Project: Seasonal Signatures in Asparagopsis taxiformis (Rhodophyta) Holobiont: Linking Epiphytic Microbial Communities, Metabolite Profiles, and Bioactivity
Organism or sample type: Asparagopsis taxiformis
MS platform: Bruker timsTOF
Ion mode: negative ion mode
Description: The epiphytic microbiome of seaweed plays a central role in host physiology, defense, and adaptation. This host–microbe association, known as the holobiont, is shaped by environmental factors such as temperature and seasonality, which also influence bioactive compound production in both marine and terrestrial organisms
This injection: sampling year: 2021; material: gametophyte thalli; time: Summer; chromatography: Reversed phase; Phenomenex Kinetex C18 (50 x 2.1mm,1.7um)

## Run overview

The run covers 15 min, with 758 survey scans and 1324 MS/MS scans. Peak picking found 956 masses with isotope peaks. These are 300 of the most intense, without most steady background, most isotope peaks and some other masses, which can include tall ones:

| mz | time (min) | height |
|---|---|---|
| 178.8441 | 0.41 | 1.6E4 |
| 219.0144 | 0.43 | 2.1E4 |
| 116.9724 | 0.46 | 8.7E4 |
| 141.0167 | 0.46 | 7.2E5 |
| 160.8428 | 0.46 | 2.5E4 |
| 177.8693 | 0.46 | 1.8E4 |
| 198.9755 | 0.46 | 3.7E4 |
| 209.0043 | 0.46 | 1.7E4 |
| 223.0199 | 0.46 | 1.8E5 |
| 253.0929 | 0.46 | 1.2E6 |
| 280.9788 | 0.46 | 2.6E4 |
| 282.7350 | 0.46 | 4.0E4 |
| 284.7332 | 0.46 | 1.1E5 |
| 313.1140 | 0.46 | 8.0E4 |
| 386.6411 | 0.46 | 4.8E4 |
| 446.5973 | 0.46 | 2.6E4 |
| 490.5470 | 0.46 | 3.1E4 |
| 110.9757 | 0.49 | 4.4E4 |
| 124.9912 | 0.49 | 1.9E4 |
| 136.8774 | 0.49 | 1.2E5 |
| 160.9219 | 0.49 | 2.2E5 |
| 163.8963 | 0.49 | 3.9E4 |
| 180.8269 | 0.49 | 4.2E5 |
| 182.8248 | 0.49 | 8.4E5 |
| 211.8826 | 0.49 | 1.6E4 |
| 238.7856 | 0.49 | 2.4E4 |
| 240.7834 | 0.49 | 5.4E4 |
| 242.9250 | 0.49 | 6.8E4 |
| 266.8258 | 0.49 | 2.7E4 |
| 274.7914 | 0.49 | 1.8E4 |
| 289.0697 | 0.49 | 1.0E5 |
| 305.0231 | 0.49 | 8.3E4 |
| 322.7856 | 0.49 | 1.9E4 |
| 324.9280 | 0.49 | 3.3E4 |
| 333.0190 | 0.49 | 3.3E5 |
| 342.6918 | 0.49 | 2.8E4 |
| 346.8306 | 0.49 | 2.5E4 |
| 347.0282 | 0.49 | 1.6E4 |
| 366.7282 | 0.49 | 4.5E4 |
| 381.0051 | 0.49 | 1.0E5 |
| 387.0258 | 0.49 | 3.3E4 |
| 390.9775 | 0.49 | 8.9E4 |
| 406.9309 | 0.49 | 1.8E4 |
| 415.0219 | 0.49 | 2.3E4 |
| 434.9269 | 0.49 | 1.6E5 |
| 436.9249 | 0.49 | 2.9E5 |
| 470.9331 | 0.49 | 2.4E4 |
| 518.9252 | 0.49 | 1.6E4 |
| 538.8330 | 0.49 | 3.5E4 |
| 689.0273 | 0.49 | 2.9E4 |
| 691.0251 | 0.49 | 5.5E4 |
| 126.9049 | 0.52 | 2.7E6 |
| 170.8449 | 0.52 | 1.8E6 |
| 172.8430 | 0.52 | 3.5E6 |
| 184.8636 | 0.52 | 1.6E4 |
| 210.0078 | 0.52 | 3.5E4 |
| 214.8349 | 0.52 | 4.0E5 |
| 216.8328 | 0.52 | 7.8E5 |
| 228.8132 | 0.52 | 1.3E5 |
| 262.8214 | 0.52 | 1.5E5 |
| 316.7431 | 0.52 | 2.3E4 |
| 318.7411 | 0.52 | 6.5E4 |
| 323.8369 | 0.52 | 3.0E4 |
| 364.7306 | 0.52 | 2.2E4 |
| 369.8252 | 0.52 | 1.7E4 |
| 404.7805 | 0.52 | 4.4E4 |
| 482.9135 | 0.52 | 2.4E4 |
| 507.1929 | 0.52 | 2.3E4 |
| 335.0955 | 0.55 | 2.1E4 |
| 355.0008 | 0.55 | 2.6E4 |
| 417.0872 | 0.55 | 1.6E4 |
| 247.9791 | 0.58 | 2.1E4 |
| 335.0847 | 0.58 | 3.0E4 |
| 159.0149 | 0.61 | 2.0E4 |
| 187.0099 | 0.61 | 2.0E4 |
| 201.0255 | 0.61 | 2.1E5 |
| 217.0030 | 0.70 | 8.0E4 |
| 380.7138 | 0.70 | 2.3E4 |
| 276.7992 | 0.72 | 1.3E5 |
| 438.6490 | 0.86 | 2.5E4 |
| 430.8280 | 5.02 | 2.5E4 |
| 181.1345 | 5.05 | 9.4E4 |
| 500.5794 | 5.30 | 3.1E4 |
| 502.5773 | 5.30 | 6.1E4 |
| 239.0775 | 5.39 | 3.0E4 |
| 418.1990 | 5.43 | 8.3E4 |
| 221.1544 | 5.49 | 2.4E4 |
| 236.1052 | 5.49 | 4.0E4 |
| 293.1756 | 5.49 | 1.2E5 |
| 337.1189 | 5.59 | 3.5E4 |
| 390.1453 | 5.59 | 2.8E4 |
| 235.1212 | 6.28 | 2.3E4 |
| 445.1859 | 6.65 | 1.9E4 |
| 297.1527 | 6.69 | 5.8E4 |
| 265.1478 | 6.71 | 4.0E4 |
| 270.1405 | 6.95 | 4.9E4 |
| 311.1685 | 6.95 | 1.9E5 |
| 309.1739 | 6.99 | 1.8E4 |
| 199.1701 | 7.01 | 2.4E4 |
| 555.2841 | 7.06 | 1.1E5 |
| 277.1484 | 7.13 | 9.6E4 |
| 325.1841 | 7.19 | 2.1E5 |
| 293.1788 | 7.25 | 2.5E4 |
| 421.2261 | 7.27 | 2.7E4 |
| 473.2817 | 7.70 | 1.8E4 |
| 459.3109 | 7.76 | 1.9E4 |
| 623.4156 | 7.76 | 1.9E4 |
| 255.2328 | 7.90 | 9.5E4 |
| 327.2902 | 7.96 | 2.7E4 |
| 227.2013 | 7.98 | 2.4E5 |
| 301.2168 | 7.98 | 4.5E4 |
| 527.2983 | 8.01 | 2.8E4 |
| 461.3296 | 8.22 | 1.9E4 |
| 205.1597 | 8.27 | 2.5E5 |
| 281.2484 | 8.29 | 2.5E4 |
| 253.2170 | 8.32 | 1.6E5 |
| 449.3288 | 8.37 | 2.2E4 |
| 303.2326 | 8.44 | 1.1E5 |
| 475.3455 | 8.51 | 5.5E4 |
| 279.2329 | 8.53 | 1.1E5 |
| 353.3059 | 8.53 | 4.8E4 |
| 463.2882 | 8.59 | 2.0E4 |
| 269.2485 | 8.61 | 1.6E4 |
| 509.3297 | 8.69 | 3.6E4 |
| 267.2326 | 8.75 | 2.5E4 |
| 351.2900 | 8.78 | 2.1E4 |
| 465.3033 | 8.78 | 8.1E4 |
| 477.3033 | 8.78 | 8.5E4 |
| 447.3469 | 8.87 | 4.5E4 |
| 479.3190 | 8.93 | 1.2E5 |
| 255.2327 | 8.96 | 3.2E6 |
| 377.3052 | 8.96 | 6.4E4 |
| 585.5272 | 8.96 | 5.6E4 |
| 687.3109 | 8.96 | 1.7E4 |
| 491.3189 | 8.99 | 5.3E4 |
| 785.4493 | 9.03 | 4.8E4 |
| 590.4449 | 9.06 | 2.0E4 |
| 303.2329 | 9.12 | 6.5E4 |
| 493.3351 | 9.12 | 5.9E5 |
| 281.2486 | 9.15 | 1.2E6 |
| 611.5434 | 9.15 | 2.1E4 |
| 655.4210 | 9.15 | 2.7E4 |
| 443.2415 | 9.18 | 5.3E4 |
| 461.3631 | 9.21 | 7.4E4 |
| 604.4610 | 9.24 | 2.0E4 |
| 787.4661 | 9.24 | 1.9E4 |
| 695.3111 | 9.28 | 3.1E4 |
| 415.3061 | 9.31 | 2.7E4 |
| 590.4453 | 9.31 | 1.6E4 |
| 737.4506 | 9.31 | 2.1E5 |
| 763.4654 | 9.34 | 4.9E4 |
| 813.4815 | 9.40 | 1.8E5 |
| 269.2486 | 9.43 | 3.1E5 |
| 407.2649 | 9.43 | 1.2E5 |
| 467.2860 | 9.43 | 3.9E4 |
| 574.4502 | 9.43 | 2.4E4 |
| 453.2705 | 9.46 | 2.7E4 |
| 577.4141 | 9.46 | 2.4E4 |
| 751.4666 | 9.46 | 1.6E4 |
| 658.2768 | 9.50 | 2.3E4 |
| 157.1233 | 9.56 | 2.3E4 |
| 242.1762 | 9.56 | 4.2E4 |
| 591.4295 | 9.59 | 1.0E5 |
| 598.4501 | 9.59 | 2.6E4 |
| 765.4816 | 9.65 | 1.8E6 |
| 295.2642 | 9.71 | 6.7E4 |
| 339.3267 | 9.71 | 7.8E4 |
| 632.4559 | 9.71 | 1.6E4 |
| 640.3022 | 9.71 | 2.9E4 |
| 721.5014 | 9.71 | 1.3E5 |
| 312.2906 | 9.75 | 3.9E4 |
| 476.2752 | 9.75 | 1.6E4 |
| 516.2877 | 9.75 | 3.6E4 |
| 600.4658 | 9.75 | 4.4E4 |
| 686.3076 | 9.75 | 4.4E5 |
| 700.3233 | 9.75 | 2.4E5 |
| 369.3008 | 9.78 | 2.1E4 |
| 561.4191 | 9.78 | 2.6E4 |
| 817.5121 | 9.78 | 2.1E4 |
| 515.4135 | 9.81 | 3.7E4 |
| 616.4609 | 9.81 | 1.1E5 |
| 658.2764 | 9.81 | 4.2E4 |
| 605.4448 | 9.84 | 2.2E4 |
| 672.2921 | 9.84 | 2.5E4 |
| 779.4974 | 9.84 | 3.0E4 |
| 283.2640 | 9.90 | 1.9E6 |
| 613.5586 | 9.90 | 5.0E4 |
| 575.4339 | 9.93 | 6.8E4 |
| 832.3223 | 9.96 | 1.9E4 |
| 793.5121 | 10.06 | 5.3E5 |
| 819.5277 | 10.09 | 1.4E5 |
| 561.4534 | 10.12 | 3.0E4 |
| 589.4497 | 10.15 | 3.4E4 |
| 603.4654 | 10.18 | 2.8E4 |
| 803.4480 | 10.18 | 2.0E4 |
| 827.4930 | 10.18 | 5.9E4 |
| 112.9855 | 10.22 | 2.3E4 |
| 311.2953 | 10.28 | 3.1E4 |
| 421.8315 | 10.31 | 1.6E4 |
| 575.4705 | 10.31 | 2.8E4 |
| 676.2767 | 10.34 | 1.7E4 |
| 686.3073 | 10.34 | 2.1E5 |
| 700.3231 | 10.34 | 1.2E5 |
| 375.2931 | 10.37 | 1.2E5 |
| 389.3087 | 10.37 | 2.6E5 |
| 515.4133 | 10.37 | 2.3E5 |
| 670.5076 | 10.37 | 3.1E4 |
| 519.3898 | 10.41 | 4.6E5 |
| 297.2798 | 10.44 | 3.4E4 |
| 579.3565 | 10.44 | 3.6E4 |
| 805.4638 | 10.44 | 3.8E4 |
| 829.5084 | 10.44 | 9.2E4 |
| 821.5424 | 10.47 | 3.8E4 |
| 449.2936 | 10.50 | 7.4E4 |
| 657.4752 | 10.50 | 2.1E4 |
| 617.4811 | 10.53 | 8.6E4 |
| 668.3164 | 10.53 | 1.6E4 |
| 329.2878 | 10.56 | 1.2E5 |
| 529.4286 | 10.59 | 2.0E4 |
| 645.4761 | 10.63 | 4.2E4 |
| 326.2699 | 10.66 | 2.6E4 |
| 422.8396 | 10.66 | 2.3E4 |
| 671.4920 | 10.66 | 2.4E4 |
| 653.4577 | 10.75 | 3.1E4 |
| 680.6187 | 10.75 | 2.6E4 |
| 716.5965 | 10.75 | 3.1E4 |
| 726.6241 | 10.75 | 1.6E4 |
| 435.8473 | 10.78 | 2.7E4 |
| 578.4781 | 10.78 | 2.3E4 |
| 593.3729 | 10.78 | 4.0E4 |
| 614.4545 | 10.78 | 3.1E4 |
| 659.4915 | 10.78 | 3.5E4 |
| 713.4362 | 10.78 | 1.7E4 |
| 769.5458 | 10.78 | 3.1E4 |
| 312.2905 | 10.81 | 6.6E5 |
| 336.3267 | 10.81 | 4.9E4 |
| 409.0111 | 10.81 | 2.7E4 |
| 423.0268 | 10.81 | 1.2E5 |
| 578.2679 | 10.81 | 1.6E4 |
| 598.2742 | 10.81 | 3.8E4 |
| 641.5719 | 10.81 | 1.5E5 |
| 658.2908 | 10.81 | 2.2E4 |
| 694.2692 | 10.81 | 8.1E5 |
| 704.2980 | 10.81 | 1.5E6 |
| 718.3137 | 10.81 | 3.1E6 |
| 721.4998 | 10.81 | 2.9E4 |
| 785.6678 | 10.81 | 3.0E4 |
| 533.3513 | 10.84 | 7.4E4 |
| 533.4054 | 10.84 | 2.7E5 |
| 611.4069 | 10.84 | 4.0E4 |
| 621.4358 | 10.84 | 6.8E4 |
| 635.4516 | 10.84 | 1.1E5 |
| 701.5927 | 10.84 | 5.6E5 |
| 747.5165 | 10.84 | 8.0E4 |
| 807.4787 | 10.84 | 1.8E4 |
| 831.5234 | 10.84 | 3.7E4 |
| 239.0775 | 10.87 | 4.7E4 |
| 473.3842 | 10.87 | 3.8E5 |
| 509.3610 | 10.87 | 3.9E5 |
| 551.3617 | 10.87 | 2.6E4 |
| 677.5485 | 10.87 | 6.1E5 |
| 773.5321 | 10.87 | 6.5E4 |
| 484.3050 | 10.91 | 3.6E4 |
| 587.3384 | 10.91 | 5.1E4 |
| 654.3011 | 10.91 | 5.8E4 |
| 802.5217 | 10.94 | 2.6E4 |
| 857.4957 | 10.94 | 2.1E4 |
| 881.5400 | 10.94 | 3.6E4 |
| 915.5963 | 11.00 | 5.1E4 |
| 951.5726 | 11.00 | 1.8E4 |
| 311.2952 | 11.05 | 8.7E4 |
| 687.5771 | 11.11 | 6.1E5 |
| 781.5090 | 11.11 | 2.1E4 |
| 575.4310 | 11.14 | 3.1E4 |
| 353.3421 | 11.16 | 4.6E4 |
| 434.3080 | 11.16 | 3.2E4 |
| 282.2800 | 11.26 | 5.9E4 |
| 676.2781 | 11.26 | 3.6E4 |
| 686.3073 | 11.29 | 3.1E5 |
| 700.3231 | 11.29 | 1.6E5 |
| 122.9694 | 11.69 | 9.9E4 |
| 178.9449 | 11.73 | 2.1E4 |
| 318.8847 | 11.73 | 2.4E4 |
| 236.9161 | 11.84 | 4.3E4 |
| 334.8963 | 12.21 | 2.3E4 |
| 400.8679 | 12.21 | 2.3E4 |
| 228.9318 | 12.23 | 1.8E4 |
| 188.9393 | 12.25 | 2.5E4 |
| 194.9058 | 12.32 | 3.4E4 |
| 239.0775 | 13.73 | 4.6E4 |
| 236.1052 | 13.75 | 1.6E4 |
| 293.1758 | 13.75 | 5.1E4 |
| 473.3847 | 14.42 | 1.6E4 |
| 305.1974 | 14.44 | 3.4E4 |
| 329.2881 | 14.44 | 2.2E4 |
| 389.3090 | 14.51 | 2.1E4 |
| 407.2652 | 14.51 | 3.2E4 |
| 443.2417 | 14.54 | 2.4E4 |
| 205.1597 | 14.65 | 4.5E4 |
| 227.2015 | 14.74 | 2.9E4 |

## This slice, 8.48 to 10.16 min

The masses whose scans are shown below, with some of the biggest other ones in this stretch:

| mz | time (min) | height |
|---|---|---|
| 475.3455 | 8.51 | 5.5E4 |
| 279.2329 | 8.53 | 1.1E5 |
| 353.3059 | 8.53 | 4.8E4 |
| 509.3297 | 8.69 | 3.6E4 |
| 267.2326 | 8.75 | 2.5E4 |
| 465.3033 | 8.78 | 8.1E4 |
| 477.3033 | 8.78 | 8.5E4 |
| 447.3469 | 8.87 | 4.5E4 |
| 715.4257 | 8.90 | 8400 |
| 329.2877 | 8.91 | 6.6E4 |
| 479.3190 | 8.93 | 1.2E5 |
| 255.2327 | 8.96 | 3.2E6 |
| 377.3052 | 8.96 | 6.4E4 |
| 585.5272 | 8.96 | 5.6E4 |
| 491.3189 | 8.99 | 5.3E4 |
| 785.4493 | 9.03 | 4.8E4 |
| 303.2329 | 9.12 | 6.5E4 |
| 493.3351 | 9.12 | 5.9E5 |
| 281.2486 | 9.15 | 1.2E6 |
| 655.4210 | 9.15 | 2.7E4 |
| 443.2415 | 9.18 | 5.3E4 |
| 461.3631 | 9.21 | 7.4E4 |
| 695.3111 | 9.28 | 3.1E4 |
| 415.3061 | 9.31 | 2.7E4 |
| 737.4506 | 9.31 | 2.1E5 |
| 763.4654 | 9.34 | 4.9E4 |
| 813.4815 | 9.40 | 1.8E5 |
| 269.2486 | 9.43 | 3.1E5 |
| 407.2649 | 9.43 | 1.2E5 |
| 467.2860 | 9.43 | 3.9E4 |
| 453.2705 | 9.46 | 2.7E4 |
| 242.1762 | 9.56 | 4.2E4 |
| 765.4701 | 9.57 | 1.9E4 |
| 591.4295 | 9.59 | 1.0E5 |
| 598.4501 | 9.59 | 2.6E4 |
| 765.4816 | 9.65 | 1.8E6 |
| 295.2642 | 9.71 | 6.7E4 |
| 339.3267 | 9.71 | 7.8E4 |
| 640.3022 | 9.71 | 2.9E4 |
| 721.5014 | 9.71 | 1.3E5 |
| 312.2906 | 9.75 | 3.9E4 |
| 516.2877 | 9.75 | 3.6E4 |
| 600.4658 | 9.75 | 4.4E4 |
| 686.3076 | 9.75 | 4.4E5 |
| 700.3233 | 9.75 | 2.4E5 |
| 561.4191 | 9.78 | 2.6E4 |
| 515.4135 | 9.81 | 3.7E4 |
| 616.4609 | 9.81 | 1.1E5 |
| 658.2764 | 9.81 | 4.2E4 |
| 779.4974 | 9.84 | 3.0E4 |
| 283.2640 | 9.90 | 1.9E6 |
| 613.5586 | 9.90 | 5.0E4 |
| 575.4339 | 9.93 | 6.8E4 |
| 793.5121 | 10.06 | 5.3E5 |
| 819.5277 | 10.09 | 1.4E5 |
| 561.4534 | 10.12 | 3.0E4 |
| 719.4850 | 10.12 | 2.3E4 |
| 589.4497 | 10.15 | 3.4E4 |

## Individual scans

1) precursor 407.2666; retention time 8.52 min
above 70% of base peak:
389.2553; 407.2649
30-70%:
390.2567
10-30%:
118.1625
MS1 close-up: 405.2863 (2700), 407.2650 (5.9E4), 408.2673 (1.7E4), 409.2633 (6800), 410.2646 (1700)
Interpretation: Ion formula probably C20H39O8-. A better scan would help confirm this. Confidence 0.80.
Fragment ions:
389.2553 = C20H37O7- (loss of H2O)
407.2649 = C20H39O8- precursor

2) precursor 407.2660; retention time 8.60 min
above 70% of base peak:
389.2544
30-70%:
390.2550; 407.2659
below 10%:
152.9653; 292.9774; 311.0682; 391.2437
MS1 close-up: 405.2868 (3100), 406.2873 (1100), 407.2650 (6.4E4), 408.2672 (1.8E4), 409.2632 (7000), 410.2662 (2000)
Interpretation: Ion formula probably C20H39O8-. A better scan would help confirm this. Confidence 0.79.
Fragment ions:
389.2544 = C20H37O7- (loss of H2O)
407.2659 = C20H39O8- precursor

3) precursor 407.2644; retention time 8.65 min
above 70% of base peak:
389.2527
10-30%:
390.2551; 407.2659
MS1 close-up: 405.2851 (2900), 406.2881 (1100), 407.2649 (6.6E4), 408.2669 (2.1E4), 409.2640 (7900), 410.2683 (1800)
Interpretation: Ion formula probably C20H39O8-. A better scan would help confirm this.

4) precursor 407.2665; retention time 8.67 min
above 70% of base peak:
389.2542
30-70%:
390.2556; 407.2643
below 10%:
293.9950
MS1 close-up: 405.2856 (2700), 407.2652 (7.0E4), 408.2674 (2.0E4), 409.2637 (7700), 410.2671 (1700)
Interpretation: Ion formula probably C20H39O8-. A better scan would help confirm this. Confidence 0.79.
Fragment ions:
389.2542 = C20H37O7- (loss of H2O)
407.2643 = C20H39O8- precursor

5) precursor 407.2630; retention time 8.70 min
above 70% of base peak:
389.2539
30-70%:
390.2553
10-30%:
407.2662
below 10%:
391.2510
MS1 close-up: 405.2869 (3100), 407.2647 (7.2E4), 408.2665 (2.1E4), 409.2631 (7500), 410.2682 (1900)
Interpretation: Ion formula probably C24H39O3S-. A better scan would help confirm this.

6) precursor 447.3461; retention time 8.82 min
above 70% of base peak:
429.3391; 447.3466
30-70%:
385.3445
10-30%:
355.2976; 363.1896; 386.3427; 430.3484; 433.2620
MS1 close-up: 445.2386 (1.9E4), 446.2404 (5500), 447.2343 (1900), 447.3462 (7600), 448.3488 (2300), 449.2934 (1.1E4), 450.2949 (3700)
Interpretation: The ion is C28H47O4-. A better scan would help confirm this.

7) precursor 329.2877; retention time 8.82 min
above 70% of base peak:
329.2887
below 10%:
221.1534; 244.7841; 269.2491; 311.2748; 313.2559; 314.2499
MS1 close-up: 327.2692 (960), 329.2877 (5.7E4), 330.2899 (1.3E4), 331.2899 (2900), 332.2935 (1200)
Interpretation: Ion formula probably C20H41OS-. A better scan would help confirm this.

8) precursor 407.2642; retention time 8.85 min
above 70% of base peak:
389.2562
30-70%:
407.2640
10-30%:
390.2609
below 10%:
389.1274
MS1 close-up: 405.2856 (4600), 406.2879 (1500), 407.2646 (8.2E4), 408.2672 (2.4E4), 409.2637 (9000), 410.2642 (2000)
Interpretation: Ion formula probably C20H39O8-. A better scan would help confirm this. Confidence 0.79.
Fragment ions:
389.2562 = C20H37O7- (loss of H2O)
407.2640 = C20H39O8- precursor

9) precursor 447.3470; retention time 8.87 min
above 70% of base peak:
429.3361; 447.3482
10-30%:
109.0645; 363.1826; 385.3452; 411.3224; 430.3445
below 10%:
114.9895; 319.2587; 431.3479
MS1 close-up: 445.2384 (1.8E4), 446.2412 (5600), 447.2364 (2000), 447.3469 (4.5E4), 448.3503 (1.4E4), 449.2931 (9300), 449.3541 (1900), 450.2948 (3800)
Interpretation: The ion is C28H47O4-. A better scan would help confirm this.

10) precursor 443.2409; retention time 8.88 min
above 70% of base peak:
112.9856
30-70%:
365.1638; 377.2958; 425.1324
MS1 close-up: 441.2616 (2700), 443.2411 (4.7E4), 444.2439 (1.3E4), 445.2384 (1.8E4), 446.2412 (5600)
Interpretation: Ion formula probably C24H40ClO3S-. This ion alone may not settle the call. Some main peaks are unassigned, so the spectrum may be mixed.

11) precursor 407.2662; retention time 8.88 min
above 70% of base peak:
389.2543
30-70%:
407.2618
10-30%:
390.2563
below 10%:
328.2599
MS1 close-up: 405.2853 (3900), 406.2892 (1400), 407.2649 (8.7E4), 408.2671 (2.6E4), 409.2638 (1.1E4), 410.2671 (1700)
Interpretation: Ion formula probably C20H39O8-. A better scan would help confirm this. Confidence 0.79.
Fragment ions:
389.2543 = C20H37O7- (loss of H2O)
407.2618 = C20H39O8- precursor

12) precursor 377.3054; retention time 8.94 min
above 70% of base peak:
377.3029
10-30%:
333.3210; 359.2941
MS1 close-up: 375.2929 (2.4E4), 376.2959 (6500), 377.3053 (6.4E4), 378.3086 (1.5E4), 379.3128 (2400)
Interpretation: Ion formula probably C22H42NaO3-. This ion alone may not settle the call. Confidence 0.69.
Fragment ions:
359.2941 = C22H40NaO2- (loss of H2O)
377.3029 = C22H42NaO3- precursor

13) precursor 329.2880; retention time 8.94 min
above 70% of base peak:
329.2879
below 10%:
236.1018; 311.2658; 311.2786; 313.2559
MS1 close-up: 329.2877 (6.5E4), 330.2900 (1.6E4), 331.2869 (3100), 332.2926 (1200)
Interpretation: Ion formula probably C20H41OS-. A better scan would help confirm this. Confidence 0.79.
Fragment ions:
311.2786 = C20H39S- (loss of H2O)
313.2559 = C19H37OS- (loss of CH4)
329.2879 = C20H41OS- precursor

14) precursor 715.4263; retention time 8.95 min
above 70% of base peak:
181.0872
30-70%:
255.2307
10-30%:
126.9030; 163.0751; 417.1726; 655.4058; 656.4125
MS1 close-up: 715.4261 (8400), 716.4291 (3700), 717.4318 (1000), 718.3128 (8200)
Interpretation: Ion formula probably C37H63O13-. Confidence 0.56.
Fragment ions:
181.0872 = C10H13O3-
655.4058 = C35H59O11- (loss of C2H4O2)
656.4125 = C35H60O11-•

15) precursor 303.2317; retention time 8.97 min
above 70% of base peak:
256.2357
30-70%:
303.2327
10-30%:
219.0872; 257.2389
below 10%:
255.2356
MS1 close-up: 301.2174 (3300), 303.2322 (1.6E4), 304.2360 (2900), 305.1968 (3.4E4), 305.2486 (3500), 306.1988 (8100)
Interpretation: Ion formula probably C20H31O2-. A better scan would help confirm this. Some main peaks are unassigned, so the spectrum may be mixed.

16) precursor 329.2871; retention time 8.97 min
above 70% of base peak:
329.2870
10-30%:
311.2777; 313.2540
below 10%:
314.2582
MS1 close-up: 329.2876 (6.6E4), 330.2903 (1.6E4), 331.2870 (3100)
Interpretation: Ion formula probably C20H41OS-. A better scan would help confirm this.

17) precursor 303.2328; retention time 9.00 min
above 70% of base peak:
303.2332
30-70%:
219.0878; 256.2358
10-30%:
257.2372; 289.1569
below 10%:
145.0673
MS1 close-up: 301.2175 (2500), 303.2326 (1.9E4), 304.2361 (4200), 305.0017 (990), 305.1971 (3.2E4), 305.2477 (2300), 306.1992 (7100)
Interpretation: Ion formula probably C20H31O2-. A better scan would help confirm this. Some main peaks are unassigned, so the spectrum may be mixed.

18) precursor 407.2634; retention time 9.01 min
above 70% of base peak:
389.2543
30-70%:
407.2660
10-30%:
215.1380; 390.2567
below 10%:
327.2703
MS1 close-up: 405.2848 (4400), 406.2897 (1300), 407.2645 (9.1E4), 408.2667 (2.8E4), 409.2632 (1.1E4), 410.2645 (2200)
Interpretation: Ion formula probably C20H39O8-. Confidence 0.81.
Fragment ions:
389.2543 = C20H37O7- (loss of H2O)
407.2660 = C20H39O8- precursor

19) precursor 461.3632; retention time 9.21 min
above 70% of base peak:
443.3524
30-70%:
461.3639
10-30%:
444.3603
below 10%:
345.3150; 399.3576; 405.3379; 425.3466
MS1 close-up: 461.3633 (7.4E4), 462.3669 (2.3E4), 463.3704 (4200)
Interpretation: The ion is C29H49O4-. Confidence 1.00.
Fragment ions:
405.3379 = C26H45O3- (loss of C3H4O)
443.3524 = C29H47O3- (loss of H2O)
444.3603 = C29H48O3-•
461.3639 = C29H49O4- precursor

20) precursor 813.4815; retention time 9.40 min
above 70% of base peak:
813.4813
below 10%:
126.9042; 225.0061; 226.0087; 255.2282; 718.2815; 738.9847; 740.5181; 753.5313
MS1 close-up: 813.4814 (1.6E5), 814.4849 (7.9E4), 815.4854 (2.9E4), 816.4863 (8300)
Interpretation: Level 3: SQDG 34:4 | C43H74O12S | [M-H]-.

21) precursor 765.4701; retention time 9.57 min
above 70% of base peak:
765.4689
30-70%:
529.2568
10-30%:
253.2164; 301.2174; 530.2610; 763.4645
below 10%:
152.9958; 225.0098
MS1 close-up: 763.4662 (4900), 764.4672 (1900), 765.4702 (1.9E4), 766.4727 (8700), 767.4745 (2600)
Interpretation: Lipid: PG 16:1_20:5 (C42H71O10P, [M-H]-). Double-bond positions are not determined.
Fragment ions:
152.9958 = C3H6O5P-
301.2174 = C20H29O2-
529.2568 = C26H42O9P-

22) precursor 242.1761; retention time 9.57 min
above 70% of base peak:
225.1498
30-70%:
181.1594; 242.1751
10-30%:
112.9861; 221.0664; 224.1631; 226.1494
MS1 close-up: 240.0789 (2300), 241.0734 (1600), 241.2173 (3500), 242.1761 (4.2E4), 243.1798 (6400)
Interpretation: C13H24NO3-; most likely C13H25NO3 as [M-H]-. No structure assigned. Confidence 0.99.
Fragment ions:
181.1594 = C12H21O- (loss of CH3NO2)
225.1498 = C13H21O3- (loss of NH3)
242.1751 = C13H24NO3- precursor
Possible structures for C13H25NO3 [M-H]- (probability):
13-amino-13-oxotridecanoic acid, NC(=O)CCCCCCCCCCCC(=O)O (in silico), p=0.18
not listed, p=0.82

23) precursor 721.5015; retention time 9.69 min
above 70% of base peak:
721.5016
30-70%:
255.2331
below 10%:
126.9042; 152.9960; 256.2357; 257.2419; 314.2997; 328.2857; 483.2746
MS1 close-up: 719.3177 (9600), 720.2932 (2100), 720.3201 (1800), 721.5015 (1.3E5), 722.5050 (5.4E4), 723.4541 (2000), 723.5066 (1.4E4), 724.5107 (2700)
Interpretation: Fragments are those of a phosphatidylglycerol (or its isomer BMP). Mass fits PG 16:0_16:0, C38H75O10P, as [M-H]-.
Fragment ions:
255.2331 = C16H31O2-
721.5016 = C38H74O10P- precursor

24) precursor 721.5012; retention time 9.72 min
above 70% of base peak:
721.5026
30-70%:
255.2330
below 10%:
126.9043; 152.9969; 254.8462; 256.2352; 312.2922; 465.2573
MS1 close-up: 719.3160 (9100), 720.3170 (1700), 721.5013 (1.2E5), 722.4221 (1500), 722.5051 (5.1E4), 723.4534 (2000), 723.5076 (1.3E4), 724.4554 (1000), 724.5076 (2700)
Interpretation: Level 3: PG 16:0_16:0 | C38H75O10P | [M-H]-.
Fragment ions:
255.2330 = C16H31O2-
721.5026 = C38H74O10P- precursor

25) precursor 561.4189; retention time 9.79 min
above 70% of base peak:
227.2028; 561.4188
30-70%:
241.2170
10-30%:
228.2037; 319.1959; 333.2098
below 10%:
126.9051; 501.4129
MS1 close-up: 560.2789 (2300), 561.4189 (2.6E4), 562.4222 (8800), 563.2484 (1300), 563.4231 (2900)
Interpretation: Ion formula probably C31H61O6S-.

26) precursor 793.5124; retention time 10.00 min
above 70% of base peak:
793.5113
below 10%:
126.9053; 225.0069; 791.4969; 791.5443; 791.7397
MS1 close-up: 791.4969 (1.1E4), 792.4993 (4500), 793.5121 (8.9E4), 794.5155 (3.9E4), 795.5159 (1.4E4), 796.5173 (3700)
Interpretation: [M-H]- of SQDG 32:0, C41H78O12S (rule-based lipid annotation).
Fragment ions:
225.0069 = C6H9O7S-
793.5113 = C41H77O12S- precursor

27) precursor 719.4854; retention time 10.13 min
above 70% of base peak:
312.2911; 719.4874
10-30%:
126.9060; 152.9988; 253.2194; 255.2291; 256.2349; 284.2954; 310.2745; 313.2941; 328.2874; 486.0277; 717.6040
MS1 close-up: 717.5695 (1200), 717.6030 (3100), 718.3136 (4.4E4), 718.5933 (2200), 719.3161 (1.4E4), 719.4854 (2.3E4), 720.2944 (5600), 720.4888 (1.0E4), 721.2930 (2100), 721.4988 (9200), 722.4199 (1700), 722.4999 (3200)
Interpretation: The ion is C38H72O10P-. A better scan would help confirm this. Some main peaks are unassigned, so the spectrum may be mixed.

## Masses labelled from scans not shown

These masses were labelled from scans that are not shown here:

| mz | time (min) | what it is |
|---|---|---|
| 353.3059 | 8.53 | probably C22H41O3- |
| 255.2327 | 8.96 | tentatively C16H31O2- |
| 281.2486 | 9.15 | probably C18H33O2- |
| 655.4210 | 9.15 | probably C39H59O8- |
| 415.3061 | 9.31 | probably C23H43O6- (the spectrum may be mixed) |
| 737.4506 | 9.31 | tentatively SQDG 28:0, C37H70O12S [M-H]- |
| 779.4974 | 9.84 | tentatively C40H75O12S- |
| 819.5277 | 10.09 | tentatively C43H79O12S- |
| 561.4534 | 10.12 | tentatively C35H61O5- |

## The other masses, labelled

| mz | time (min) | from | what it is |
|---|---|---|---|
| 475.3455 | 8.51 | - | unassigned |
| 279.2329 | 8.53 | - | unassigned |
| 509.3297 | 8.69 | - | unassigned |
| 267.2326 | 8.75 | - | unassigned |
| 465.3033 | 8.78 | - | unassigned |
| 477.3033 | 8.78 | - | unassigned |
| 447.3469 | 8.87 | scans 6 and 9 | probably C28H47O4- |
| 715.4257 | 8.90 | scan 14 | tentatively C37H63O13- |
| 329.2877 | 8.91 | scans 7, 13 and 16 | tentatively C20H41OS- |
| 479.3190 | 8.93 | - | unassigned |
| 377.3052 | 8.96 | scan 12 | tentatively C22H42NaO3- |
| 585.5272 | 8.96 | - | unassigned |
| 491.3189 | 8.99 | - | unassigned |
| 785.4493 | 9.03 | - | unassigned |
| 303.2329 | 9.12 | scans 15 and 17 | tentatively C20H31O2- (the spectrum may be mixed) |
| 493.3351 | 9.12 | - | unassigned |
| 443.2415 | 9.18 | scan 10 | tentatively C24H40ClO3S- (the spectrum may be mixed) |
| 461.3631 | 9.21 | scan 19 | C29H49O4- |
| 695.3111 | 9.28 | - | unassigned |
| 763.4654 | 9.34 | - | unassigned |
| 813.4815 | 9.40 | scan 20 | SQDG 34:4, C43H74O12S [M-H]- |
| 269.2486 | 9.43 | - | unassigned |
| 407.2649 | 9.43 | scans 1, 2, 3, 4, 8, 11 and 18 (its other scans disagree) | tentatively C20H39O8- |
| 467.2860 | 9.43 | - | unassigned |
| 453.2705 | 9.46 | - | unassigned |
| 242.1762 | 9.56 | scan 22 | probably C13H25NO3 [M-H]- |
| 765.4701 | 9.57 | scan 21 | PG 16:1_20:5 or its isomer BMP, C42H71O10P [M-H]- |
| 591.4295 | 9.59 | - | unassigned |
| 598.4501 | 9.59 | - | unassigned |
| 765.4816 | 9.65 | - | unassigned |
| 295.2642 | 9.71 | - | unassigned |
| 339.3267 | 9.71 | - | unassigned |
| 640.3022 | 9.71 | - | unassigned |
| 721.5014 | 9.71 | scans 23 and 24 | PG 16:0_16:0 or its isomer BMP, C38H75O10P [M-H]- |
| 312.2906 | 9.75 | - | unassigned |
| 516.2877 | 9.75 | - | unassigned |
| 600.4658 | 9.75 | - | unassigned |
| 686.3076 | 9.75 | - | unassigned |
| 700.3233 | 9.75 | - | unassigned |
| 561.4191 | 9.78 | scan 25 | tentatively C31H61O6S- |
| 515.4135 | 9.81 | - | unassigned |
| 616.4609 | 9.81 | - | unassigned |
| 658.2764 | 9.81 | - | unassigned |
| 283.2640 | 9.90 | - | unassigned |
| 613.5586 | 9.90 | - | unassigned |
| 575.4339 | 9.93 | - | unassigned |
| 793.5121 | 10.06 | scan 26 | SQDG 32:0, C41H78O12S [M-H]- |
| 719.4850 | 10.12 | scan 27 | probably C38H72O10P- (the spectrum may be mixed) |
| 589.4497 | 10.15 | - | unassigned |